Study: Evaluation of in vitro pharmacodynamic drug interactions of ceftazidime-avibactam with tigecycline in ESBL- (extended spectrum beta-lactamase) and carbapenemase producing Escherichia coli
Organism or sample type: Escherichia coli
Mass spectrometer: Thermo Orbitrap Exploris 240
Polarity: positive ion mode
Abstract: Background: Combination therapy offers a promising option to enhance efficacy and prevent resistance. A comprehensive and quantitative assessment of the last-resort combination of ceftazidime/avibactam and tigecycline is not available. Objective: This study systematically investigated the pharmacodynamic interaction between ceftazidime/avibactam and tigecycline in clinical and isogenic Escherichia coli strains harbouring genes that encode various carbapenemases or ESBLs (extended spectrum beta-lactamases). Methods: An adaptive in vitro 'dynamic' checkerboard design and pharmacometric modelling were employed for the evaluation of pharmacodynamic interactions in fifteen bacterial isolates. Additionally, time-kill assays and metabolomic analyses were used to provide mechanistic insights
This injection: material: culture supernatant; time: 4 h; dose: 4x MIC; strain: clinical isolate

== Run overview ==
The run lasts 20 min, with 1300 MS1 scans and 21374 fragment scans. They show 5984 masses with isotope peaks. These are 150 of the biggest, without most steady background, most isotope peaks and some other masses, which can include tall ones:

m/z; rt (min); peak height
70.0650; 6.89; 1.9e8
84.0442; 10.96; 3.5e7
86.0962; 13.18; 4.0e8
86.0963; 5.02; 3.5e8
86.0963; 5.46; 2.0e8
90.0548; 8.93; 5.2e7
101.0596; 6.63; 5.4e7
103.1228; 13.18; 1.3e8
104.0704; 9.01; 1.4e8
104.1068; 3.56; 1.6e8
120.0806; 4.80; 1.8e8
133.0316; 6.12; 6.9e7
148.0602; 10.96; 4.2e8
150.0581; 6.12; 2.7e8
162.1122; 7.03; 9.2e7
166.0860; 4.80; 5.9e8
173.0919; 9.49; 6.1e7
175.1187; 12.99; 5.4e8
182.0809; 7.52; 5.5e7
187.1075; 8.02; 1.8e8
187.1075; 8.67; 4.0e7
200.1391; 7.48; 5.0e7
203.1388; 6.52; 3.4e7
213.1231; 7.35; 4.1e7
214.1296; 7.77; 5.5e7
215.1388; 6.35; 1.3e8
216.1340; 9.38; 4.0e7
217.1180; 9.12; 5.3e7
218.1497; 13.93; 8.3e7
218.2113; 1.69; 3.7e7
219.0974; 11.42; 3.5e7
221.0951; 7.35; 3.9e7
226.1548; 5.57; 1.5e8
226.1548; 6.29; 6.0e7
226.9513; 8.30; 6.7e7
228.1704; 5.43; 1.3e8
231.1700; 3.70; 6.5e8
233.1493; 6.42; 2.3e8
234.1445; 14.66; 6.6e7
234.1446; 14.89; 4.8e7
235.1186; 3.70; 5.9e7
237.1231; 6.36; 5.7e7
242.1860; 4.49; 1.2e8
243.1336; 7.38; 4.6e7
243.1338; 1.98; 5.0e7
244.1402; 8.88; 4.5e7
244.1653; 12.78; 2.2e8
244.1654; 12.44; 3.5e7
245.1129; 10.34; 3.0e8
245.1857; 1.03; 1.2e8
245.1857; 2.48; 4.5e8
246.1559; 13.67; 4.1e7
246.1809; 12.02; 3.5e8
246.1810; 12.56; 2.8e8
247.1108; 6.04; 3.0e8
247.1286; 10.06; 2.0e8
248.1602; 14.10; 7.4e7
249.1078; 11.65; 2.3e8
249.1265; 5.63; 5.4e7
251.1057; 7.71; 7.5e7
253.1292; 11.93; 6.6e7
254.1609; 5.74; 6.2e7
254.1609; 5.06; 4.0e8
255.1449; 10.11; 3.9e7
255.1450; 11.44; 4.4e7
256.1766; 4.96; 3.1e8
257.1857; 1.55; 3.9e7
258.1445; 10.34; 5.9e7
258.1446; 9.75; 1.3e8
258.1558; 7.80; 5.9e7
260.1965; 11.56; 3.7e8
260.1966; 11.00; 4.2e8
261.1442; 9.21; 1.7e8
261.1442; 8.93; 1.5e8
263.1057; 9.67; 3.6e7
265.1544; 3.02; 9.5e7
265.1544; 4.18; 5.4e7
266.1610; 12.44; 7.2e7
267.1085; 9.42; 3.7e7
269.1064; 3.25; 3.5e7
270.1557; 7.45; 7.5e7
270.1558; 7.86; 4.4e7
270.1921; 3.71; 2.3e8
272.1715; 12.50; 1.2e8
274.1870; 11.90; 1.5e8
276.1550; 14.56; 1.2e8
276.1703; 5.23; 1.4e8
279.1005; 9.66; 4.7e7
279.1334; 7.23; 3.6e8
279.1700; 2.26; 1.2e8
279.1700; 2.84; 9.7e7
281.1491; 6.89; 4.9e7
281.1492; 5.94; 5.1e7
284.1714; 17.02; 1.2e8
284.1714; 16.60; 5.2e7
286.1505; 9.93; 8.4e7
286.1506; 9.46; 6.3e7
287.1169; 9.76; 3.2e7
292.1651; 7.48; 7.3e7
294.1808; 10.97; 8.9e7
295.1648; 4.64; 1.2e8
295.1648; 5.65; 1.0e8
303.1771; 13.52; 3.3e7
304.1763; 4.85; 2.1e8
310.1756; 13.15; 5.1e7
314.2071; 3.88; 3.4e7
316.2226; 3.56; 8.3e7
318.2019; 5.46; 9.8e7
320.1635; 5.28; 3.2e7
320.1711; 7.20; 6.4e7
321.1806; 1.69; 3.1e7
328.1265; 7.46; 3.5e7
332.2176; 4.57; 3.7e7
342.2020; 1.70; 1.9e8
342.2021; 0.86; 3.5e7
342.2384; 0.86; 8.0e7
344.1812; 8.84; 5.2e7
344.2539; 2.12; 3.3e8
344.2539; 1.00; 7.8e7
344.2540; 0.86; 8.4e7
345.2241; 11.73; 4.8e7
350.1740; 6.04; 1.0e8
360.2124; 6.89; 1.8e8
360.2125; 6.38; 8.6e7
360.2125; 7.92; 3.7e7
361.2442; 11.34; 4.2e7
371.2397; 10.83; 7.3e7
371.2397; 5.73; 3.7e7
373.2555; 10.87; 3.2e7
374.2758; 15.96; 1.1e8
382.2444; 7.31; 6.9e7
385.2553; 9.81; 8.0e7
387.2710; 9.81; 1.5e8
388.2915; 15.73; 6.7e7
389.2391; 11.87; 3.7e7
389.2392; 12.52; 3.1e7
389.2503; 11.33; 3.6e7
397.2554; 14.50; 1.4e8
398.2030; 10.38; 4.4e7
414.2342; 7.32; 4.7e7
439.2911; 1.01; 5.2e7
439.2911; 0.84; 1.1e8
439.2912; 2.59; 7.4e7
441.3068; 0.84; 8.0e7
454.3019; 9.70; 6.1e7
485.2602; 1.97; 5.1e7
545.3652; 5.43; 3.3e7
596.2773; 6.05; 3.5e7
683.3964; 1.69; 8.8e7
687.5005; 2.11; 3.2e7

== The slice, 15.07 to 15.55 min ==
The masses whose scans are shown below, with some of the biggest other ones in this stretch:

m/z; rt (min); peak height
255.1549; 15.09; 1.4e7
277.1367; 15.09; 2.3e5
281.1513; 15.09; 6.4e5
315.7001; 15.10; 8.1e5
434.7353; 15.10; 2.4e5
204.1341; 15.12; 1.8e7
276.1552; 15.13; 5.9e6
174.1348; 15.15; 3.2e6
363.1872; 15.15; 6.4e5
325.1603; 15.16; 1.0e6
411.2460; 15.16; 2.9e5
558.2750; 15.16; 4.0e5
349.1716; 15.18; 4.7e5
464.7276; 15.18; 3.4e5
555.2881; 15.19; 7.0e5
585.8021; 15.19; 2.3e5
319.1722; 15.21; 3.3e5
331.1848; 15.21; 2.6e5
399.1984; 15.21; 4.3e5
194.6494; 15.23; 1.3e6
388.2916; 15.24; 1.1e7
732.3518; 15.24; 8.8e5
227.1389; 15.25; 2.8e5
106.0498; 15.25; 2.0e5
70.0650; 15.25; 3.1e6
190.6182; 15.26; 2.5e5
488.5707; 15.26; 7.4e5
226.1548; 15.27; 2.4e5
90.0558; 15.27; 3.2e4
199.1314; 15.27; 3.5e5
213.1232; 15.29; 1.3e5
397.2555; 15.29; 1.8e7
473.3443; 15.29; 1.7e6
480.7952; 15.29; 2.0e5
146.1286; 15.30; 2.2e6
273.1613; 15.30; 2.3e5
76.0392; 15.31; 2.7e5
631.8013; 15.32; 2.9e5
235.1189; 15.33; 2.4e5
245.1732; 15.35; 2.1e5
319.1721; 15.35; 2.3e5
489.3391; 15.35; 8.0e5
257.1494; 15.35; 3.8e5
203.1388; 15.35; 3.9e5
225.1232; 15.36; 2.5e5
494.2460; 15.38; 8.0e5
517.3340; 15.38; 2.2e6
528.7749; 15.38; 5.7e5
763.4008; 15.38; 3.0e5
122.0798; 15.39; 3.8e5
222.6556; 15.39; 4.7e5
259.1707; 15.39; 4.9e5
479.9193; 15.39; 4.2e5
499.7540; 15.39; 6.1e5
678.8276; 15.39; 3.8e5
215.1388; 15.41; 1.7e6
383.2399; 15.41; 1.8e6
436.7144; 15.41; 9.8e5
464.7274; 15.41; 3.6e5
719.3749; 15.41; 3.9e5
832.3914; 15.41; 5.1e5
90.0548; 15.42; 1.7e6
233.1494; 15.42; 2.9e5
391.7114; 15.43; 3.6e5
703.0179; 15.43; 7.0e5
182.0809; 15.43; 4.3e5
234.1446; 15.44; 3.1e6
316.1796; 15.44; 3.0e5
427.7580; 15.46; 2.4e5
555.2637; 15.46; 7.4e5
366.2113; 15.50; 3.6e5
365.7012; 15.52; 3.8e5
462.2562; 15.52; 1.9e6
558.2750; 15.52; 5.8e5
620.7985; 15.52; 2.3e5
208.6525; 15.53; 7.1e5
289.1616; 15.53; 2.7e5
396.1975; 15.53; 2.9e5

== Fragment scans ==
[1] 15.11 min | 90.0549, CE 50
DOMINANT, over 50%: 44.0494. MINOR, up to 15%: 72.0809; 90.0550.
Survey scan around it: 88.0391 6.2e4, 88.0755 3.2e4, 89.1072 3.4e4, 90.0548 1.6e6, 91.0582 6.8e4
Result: [M+H]+ of C3H7NO2; best candidate, uncertain: Alanine, CC(N)C(=O)O. Likely class: Carboxylic acids and derivatives.
Possible structures for C3H7NO2 [M+H]+ (probability):
Alanine, CC(N)C(=O)O 51%
Sarcosine, CNCC(=O)O 13%
none of these 36%
Peaks:
m/z 44.0494 C2H6N+
m/z 90.0550 C3H8NO2+ precursor

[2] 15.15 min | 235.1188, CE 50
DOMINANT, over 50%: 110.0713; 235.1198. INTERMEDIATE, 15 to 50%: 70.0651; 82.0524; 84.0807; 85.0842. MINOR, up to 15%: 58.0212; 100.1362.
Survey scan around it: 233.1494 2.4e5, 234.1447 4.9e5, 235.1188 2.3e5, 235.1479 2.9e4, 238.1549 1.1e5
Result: [M+H]+ of C11H14N4O2, probably Cyclo(his-pro), O=C1C(Cc2cnc[nH]2)N=C(O)C2CCCN12. Likely class: Carboxylic acids and derivatives.
Possible structures for C11H14N4O2 [M+H]+ (probability):
Cyclo(his-pro), O=C1C(Cc2cnc[nH]2)N=C(O)C2CCCN12 88%
none of these 12%
Peaks:
m/z 70.0651 C4H8N+ pyrrolinium (proline/pyrrolidine immonium)
m/z 84.0807 C5H10N+
m/z 110.0713 C5H8N3+ histidine immonium
m/z 235.1198 C11H15N4O2+ precursor

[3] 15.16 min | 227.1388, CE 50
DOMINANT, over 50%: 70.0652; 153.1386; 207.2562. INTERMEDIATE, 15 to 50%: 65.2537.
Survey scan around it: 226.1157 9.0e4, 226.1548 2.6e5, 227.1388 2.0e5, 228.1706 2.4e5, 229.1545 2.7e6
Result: Tentative composition C11H19N2O3+.
Peaks:
m/z 70.0652 C4H8N+
m/z 153.1386 C9H17N2+

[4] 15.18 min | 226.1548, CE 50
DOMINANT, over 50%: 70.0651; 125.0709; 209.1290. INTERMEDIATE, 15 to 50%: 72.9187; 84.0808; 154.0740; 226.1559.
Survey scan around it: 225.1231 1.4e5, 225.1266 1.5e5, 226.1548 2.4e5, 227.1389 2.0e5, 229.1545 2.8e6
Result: Ion C11H20N3O2+, likely [M+H]+ of C11H19N3O2; structure open. Likely class: Carboxylic acids and derivatives.
Peaks:
m/z 70.0651 C4H8N+
m/z 84.0808 C5H10N+
m/z 125.0709 C6H9N2O+
m/z 154.0740 C7H10N2O2+•
m/z 209.1290 C11H17N2O2+
m/z 226.1559 C11H20N3O2+ precursor

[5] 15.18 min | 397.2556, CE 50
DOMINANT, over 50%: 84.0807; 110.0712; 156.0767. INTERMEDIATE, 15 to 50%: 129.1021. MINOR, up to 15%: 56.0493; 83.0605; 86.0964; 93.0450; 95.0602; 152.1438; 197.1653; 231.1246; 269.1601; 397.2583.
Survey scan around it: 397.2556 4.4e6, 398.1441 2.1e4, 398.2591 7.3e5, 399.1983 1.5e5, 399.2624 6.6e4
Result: Tentatively CC(C)CC(NC(=O)C(Cc1cnc[nH]1)NC(=O)C(N)CCCCN)C(=O)O or a related isomer (C18H32N6O4, [M+H]+).
Peaks:
m/z 84.0807 C5H10N+
m/z 86.0964 C5H12N+
m/z 95.0602 C5H7N2+
m/z 110.0712 C5H8N3+
m/z 129.1021 C6H13N2O+
m/z 156.0767 C6H10N3O2+
m/z 197.1653 C11H21N2O+
m/z 269.1601 C12H21N4O3+
m/z 397.2583 C18H33N6O4+ precursor

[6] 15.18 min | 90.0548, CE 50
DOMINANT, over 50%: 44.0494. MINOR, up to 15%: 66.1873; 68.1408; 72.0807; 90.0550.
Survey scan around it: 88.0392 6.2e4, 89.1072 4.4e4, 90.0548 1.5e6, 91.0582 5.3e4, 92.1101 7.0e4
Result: [M+H]+ of C3H7NO2; best candidate, uncertain: Alanine, CC(N)C(=O)O. Likely class: Carboxylic acids and derivatives.
Possible structures for C3H7NO2 [M+H]+ (probability):
Alanine, CC(N)C(=O)O 51%
Sarcosine, CNCC(=O)O 13%
none of these 36%
Peaks:
m/z 44.0494 C2H6N+
m/z 90.0550 C3H8NO2+ precursor

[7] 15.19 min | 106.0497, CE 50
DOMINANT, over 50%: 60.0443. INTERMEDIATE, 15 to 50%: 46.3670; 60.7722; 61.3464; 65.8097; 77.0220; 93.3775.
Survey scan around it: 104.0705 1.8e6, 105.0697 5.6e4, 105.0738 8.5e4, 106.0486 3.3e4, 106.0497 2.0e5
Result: The ion is C3H8NO3+. This scan alone may not settle the call.

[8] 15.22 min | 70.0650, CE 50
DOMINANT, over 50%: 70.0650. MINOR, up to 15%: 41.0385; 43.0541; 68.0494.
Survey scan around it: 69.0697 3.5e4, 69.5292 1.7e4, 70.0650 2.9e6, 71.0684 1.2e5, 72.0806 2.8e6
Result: The ion is C4H8N+. May be an in-source fragment.
Peaks:
m/z 41.0385 C3H5+
m/z 43.0541 C3H7+
m/z 70.0650 C4H8N+ precursor

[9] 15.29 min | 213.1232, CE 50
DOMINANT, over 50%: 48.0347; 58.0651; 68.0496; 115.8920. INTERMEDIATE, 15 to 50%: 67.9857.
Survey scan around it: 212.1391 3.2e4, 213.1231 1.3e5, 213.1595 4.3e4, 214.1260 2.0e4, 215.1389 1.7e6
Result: Tentative composition C10H17N2O3+.
Peaks:
m/z 58.0651 C3H8N+
m/z 68.0496 C4H6N+

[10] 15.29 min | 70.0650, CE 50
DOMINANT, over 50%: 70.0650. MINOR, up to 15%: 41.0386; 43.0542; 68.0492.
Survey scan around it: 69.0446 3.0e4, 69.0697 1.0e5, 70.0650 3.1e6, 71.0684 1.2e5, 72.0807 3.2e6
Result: The ion is C4H8N+.
Peaks:
m/z 41.0386 C3H5+
m/z 43.0542 C3H7+
m/z 70.0650 C4H8N+ precursor

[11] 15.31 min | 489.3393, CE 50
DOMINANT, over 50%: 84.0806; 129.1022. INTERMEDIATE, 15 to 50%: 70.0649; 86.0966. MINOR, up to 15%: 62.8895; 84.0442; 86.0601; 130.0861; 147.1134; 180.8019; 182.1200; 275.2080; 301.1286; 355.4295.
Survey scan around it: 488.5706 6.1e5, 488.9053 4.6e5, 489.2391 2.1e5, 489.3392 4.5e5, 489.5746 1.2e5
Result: Ion C22H45N6O6+, likely [M+H]+ of C22H44N6O6; structure open. The spectrum may be mixed.
Peaks:
m/z 70.0649 C4H8N+
m/z 84.0442 C4H6NO+
m/z 84.0806 C5H10N+
m/z 86.0601 C4H8NO+
m/z 86.0966 C5H12N+
m/z 129.1022 C6H13N2O+
m/z 130.0861 C6H12NO2+
m/z 147.1134 C6H15N2O2+
m/z 275.2080 C12H27N4O3+

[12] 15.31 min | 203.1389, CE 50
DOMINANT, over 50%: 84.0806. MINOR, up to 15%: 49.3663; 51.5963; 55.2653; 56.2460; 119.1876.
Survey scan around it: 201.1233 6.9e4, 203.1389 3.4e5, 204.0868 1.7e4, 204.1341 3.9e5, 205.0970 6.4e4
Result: The ion is C9H19N2O3+. This scan alone may not settle the call.
Peaks:
m/z 84.0806 C5H10N+

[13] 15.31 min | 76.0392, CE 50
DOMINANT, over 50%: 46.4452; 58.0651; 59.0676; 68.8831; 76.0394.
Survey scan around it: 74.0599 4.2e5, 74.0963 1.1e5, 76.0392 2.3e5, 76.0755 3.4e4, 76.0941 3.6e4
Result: Tentative composition C2H6NO2+. Some main peaks are unassigned, so the spectrum may be mixed.

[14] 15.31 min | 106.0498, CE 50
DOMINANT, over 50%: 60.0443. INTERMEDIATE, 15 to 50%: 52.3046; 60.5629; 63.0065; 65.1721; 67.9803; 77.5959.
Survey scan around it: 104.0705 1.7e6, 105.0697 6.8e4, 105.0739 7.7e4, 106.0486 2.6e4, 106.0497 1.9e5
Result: Ion C3H8NO3+, likely [M+H]+ of C3H7NO3; structure open.

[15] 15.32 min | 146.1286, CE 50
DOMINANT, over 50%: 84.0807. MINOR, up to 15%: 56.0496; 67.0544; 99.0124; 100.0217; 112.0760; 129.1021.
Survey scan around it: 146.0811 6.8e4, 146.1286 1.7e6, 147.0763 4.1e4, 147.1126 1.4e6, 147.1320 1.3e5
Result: [M+H]+ of C6H15N3O; best candidate, uncertain: Lysinamide, NCCCCC(N)C(N)=O.
Possible structures for C6H15N3O [M+H]+ (probability):
Lysinamide, NCCCCC(N)C(N)=O 67%
none of these 33%
Peaks:
m/z 84.0807 C5H10N+
m/z 129.1021 C6H13N2O+

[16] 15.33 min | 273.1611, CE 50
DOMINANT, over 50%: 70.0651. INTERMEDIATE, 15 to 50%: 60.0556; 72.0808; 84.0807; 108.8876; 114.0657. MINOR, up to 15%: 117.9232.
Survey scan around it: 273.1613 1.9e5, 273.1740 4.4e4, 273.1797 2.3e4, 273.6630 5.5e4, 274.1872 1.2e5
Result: Low-mass fragments fit 84.0807 C5H10N+, 72.0808 C4H10N+, 70.0651 C4H8N+. Often a marker: 84.0807 (lysine or pipecolate immonium), 70.0651 (proline immonium); isomers are possible. No confident formula. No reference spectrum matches.

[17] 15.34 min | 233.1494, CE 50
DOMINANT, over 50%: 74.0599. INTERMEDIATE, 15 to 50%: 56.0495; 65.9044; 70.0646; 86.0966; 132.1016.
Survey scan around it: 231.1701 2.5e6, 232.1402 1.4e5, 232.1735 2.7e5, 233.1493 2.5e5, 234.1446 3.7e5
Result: Ion C10H21N2O4+, likely [M+H]+ of C10H20N2O4; structure open.
Peaks:
m/z 56.0495 C3H6N+
m/z 70.0646 C4H8N+
m/z 74.0599 C3H8NO+
m/z 86.0966 C5H12N+
m/z 132.1016 C6H14NO2+

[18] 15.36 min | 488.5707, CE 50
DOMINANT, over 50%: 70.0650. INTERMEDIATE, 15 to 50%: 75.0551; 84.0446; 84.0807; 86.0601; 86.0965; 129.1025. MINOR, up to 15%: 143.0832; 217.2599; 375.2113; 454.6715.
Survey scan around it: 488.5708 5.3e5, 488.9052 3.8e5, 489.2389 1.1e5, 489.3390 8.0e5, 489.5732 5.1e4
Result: Low-mass fragments fit 129.1025 C6H13N2O+, 86.0965 C5H12N+, 86.0601 C4H8NO+, 84.0807 C5H10N+, 84.0446 C4H6NO+, 75.0551 C2H7N2O+, 70.0650 C4H8N+. Often a marker: 86.0965 (leucine or isoleucine immonium), 84.0807 (lysine or pipecolate immonium), 84.0446 (glutamate or glutamine fragment); isomers are possible. No confident formula. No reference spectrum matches.

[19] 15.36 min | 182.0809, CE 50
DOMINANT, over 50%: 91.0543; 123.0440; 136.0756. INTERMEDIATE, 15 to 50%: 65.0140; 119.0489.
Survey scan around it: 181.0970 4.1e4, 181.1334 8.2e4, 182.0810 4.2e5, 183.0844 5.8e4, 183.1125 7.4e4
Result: Tentatively Tyrosine, NC(Cc1ccc(O)cc1)C(=O)O or a related isomer (C9H11NO3, [M+H]+).
Possible structures for C9H11NO3 [M+H]+ (probability):
Tyrosine, NC(Cc1ccc(O)cc1)C(=O)O 42%
3-Hydroxyphenylalanine, NC(Cc1cccc(O)c1)C(=O)O 6%
o-Tyrosine, NC(Cc1ccccc1O)C(=O)O 4%
none of these 48%
Peaks:
m/z 91.0543 C7H7+
m/z 119.0489 C8H7O+
m/z 123.0440 C7H7O2+
m/z 136.0756 C8H10NO+

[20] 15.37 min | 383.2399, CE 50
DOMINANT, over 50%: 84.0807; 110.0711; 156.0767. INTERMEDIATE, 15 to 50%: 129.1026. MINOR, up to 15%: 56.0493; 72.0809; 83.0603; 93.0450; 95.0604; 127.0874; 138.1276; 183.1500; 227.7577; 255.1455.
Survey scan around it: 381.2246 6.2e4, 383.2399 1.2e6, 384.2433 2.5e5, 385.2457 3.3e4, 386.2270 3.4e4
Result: Tentatively CC(C)C(NC(=O)C(N)CCCCN)C(=O)NC(Cc1cnc[nH]1)C(=O)O or a related isomer (C17H30N6O4, [M+H]+). Likely class: Polypeptides.
Peaks:
m/z 72.0809 C4H10N+
m/z 84.0807 C5H10N+
m/z 95.0604 C5H7N2+
m/z 110.0711 C5H8N3+
m/z 129.1026 C6H13N2O+
m/z 156.0767 C6H10N3O2+
m/z 255.1455 C11H19N4O3+

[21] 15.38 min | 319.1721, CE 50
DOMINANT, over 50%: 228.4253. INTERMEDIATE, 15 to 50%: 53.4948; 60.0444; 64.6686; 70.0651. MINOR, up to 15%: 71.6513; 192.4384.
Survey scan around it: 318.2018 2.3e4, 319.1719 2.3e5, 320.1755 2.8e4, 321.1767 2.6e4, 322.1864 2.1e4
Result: The ion is C11H23N6O5+. This scan alone may not settle the call. Some main peaks are unassigned, so the spectrum may be mixed.

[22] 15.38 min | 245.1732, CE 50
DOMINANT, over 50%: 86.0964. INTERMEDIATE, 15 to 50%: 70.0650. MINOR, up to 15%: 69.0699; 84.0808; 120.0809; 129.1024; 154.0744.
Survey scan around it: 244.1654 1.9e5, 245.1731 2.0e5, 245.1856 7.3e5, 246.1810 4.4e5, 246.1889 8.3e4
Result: Low-mass fragments fit 120.0809 C8H10N+, 86.0964 C5H12N+, 84.0808 C5H10N+, 70.0650 C4H8N+, 69.0699 C5H9+. Often a marker: 86.0964 (leucine or isoleucine immonium), 70.0650 (proline immonium); isomers are possible. No confident formula. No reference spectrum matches. The spectrum may be mixed.

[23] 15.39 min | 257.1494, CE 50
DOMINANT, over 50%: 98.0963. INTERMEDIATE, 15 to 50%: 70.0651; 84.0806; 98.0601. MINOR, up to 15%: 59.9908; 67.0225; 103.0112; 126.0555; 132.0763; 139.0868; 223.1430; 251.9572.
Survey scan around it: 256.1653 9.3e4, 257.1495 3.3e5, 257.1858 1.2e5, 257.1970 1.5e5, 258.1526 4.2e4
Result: Ion C12H21N2O4+, likely [M+H]+ of C12H20N2O4; structure open. Likely class: Carboxylic acids and derivatives.
Possible structures for C12H20N2O4 [M+H]+ (probability):
CCC(C)C(NC(=O)CN1CCCC1=O)C(=O)O 10%
CC(C)CC(NC(=O)C1CCCN1C=O)C(=O)O (in silico) 6%
CCC(C)C(NC(=O)C1CCCN1C=O)C(=O)O (in silico) 5%
CC(C)CC(NC(=O)CN1CCCC1=O)C(=O)O 3%
none of these 76%
Peaks:
m/z 70.0651 C4H8N+
m/z 84.0806 C5H10N+
m/z 98.0601 C5H8NO+
m/z 98.0963 C6H12N+
m/z 126.0555 C6H8NO2+
m/z 139.0868 C7H11N2O+

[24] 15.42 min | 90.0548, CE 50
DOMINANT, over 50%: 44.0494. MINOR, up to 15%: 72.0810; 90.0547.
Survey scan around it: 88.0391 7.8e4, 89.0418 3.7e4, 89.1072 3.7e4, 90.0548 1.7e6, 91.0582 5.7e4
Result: [M+H]+ of C3H7NO2; best candidate, uncertain: Alanine, CC(N)C(=O)O. Likely class: Carboxylic acids and derivatives.
Possible structures for C3H7NO2 [M+H]+ (probability):
Alanine, CC(N)C(=O)O 51%
Sarcosine, CNCC(=O)O 13%
none of these 36%
Peaks:
m/z 44.0494 C2H6N+
m/z 90.0547 C3H8NO2+ precursor

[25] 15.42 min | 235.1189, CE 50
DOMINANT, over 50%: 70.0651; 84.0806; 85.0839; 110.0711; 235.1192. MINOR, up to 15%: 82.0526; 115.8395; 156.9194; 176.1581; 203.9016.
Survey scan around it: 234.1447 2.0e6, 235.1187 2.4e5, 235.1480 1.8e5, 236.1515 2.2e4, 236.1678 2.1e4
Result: [M+H]+ of C11H14N4O2, probably Cyclo(his-pro), O=C1C(Cc2cnc[nH]2)N=C(O)C2CCCN12.
Possible structures for C11H14N4O2 [M+H]+ (probability):
Cyclo(his-pro), O=C1C(Cc2cnc[nH]2)N=C(O)C2CCCN12 87%
none of these 13%
Peaks:
m/z 70.0651 C4H8N+ pyrrolinium (proline/pyrrolidine immonium)
m/z 84.0806 C5H10N+
m/z 110.0711 C5H8N3+ histidine immonium
m/z 235.1192 C11H15N4O2+ precursor

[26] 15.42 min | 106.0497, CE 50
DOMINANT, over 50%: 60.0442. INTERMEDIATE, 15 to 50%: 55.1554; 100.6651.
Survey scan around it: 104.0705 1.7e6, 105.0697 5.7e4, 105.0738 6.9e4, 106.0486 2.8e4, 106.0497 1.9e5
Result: Ion C3H8NO3+, likely [M+H]+ of C3H7NO3; structure open. Likely class: Carboxylic acids and derivatives. This scan alone may not settle the call.
Possible structures for C3H7NO3 [M+H]+ (probability):
SERINE, NC(CO)C(=O)O 46%
[(1S)-1-carboxyethyl]-oxidoazanium, CC([NH2+][O-])C(=O)O 4%
none of these 50%
Peaks:
m/z 60.0442 C2H6NO+

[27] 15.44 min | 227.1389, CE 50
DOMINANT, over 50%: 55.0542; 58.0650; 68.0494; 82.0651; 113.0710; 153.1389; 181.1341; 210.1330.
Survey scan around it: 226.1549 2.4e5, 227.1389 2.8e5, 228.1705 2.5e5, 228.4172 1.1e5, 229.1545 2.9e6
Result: Ion C11H19N2O3+, likely [M+H]+ of C11H18N2O3; structure open. Likely class: Carboxylic acids and derivatives.
Peaks:
m/z 55.0542 C4H7+
m/z 58.0650 C3H8N+
m/z 68.0494 C4H6N+
m/z 82.0651 C5H8N+
m/z 113.0710 C5H9N2O+
m/z 153.1389 C9H17N2+
m/z 181.1341 C10H17N2O+

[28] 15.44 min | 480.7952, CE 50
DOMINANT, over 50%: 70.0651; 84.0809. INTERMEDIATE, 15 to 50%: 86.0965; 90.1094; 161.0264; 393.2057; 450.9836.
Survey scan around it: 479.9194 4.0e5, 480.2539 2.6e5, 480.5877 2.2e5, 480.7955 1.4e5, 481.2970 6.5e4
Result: Low-mass fragments fit 86.0965 C5H12N+, 84.0809 C5H10N+, 70.0651 C4H8N+. Often a marker: 86.0965 (leucine or isoleucine immonium), 84.0809 (lysine or pipecolate immonium), 70.0651 (proline immonium); isomers are possible. No confident formula. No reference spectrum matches. The spectrum may be mixed.

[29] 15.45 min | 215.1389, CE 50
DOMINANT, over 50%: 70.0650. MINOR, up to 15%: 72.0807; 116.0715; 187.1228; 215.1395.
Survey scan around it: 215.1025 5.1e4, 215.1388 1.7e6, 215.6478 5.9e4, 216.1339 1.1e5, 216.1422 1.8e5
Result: [M+H]+ of C10H18N2O3; probably H-Pro-Val-OH, CC(C)C(NC(=O)C1CCCN1)C(=O)O or a near isomer. Likely class: Carboxylic acids and derivatives.
Peaks:
m/z 70.0650 C4H8N+
m/z 215.1395 C10H19N2O3+ precursor

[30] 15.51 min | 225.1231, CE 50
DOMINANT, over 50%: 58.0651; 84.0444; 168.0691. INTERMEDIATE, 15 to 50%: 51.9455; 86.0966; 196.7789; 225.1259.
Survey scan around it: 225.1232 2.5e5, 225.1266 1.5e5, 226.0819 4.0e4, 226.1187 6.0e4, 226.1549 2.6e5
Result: The ion is C11H17N2O3+. This scan alone may not settle the call.
Peaks:
m/z 58.0651 C3H8N+
m/z 84.0444 C4H6NO+
m/z 86.0966 C5H12N+

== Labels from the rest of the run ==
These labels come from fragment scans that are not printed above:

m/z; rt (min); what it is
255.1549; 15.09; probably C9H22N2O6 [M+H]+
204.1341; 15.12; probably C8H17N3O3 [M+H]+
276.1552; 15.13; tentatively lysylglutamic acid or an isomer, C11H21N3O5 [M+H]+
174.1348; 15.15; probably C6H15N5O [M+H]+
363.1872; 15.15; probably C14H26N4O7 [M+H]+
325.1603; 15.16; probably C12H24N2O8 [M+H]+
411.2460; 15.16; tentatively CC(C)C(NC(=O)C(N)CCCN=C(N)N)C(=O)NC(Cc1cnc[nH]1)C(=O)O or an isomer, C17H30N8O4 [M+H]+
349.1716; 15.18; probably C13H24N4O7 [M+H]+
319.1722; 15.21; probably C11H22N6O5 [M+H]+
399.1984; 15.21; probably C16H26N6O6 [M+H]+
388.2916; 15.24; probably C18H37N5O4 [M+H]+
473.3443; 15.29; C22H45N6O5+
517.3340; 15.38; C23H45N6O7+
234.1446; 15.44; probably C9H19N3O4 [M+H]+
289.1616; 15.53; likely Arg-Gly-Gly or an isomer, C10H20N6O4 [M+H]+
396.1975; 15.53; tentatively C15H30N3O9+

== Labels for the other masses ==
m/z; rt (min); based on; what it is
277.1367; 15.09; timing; probably [M+Na]+ of the molecule that gives 255.1549 (C9H22N2O6)
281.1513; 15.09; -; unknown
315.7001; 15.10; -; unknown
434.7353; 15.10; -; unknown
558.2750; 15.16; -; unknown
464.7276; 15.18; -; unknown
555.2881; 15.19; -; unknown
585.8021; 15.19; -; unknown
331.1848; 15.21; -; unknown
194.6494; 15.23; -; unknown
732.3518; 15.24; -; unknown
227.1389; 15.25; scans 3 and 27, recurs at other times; probably C11H18N2O3 [M+H]+ (perhaps background, or a peak's tail)
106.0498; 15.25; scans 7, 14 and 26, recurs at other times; probably C3H7NO3 [M+H]+ (perhaps background, or a peak's tail)
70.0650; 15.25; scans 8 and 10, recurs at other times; C4H8N+ (perhaps background, or a peak's tail)
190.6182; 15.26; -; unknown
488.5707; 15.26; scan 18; unknown
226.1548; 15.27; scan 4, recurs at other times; probably C11H19N3O2 [M+H]+ (perhaps background, or a peak's tail)
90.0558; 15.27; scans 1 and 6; tentatively Alanine, C3H7NO2 [M+H]+
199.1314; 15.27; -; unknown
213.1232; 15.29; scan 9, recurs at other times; tentatively C10H17N2O3+ (perhaps background, or a peak's tail)
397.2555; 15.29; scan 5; tentatively CC(C)CC(NC(=O)C(Cc1cnc[nH]1)NC(=O)C(N)CCCCN)C(=O)O or an isomer, C18H32N6O4 [M+H]+
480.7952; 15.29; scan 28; unknown
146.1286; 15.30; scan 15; tentatively Lysinamide, C6H15N3O [M+H]+
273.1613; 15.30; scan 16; unknown
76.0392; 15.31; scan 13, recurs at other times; tentatively C2H6NO2+ (the spectrum may be mixed) (perhaps background, or a peak's tail)
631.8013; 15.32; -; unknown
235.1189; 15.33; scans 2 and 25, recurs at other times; likely Cyclo(his-pro), C11H14N4O2 [M+H]+ (perhaps background, or a peak's tail)
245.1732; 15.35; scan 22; unknown
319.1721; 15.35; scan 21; probably C11H23N6O5+ (the spectrum may be mixed)
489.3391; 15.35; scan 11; probably C22H44N6O6 [M+H]+ (the spectrum may be mixed)
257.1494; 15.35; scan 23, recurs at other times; probably C12H20N2O4 [M+H]+ (perhaps background, or a peak's tail)
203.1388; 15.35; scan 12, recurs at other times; probably C9H19N2O3+ (perhaps background, or a peak's tail)
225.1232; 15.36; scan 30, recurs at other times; probably C11H17N2O3+ (perhaps background, or a peak's tail)
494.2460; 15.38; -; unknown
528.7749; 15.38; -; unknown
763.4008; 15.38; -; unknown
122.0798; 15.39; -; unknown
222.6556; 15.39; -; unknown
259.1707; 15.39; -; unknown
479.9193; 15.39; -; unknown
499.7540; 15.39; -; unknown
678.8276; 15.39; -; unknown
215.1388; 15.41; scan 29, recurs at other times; likely H-Pro-Val-OH or an isomer, C10H18N2O3 [M+H]+ (perhaps background, or a peak's tail)
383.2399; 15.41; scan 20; tentatively CC(C)C(NC(=O)C(N)CCCCN)C(=O)NC(Cc1cnc[nH]1)C(=O)O or an isomer, C17H30N6O4 [M+H]+
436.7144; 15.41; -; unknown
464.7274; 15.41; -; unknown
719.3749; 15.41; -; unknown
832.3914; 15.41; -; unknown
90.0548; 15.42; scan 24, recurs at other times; tentatively Alanine, C3H7NO2 [M+H]+ (perhaps background, or a peak's tail)
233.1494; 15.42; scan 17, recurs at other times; probably C10H20N2O4 [M+H]+ (perhaps background, or a peak's tail)
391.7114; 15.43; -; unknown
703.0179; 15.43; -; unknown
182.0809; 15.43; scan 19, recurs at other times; tentatively Tyrosine or an isomer, C9H11NO3 [M+H]+ (perhaps background, or a peak's tail)
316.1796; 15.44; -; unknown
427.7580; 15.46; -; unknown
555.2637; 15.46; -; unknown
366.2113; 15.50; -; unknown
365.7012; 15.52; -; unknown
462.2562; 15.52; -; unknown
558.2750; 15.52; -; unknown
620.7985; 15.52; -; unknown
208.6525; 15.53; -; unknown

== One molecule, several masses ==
- At 15.09 min, 2 masses probably come from one molecule, C9H22N2O6: 255.1549 [M+H]+ and 277.1367 [M+Na]+.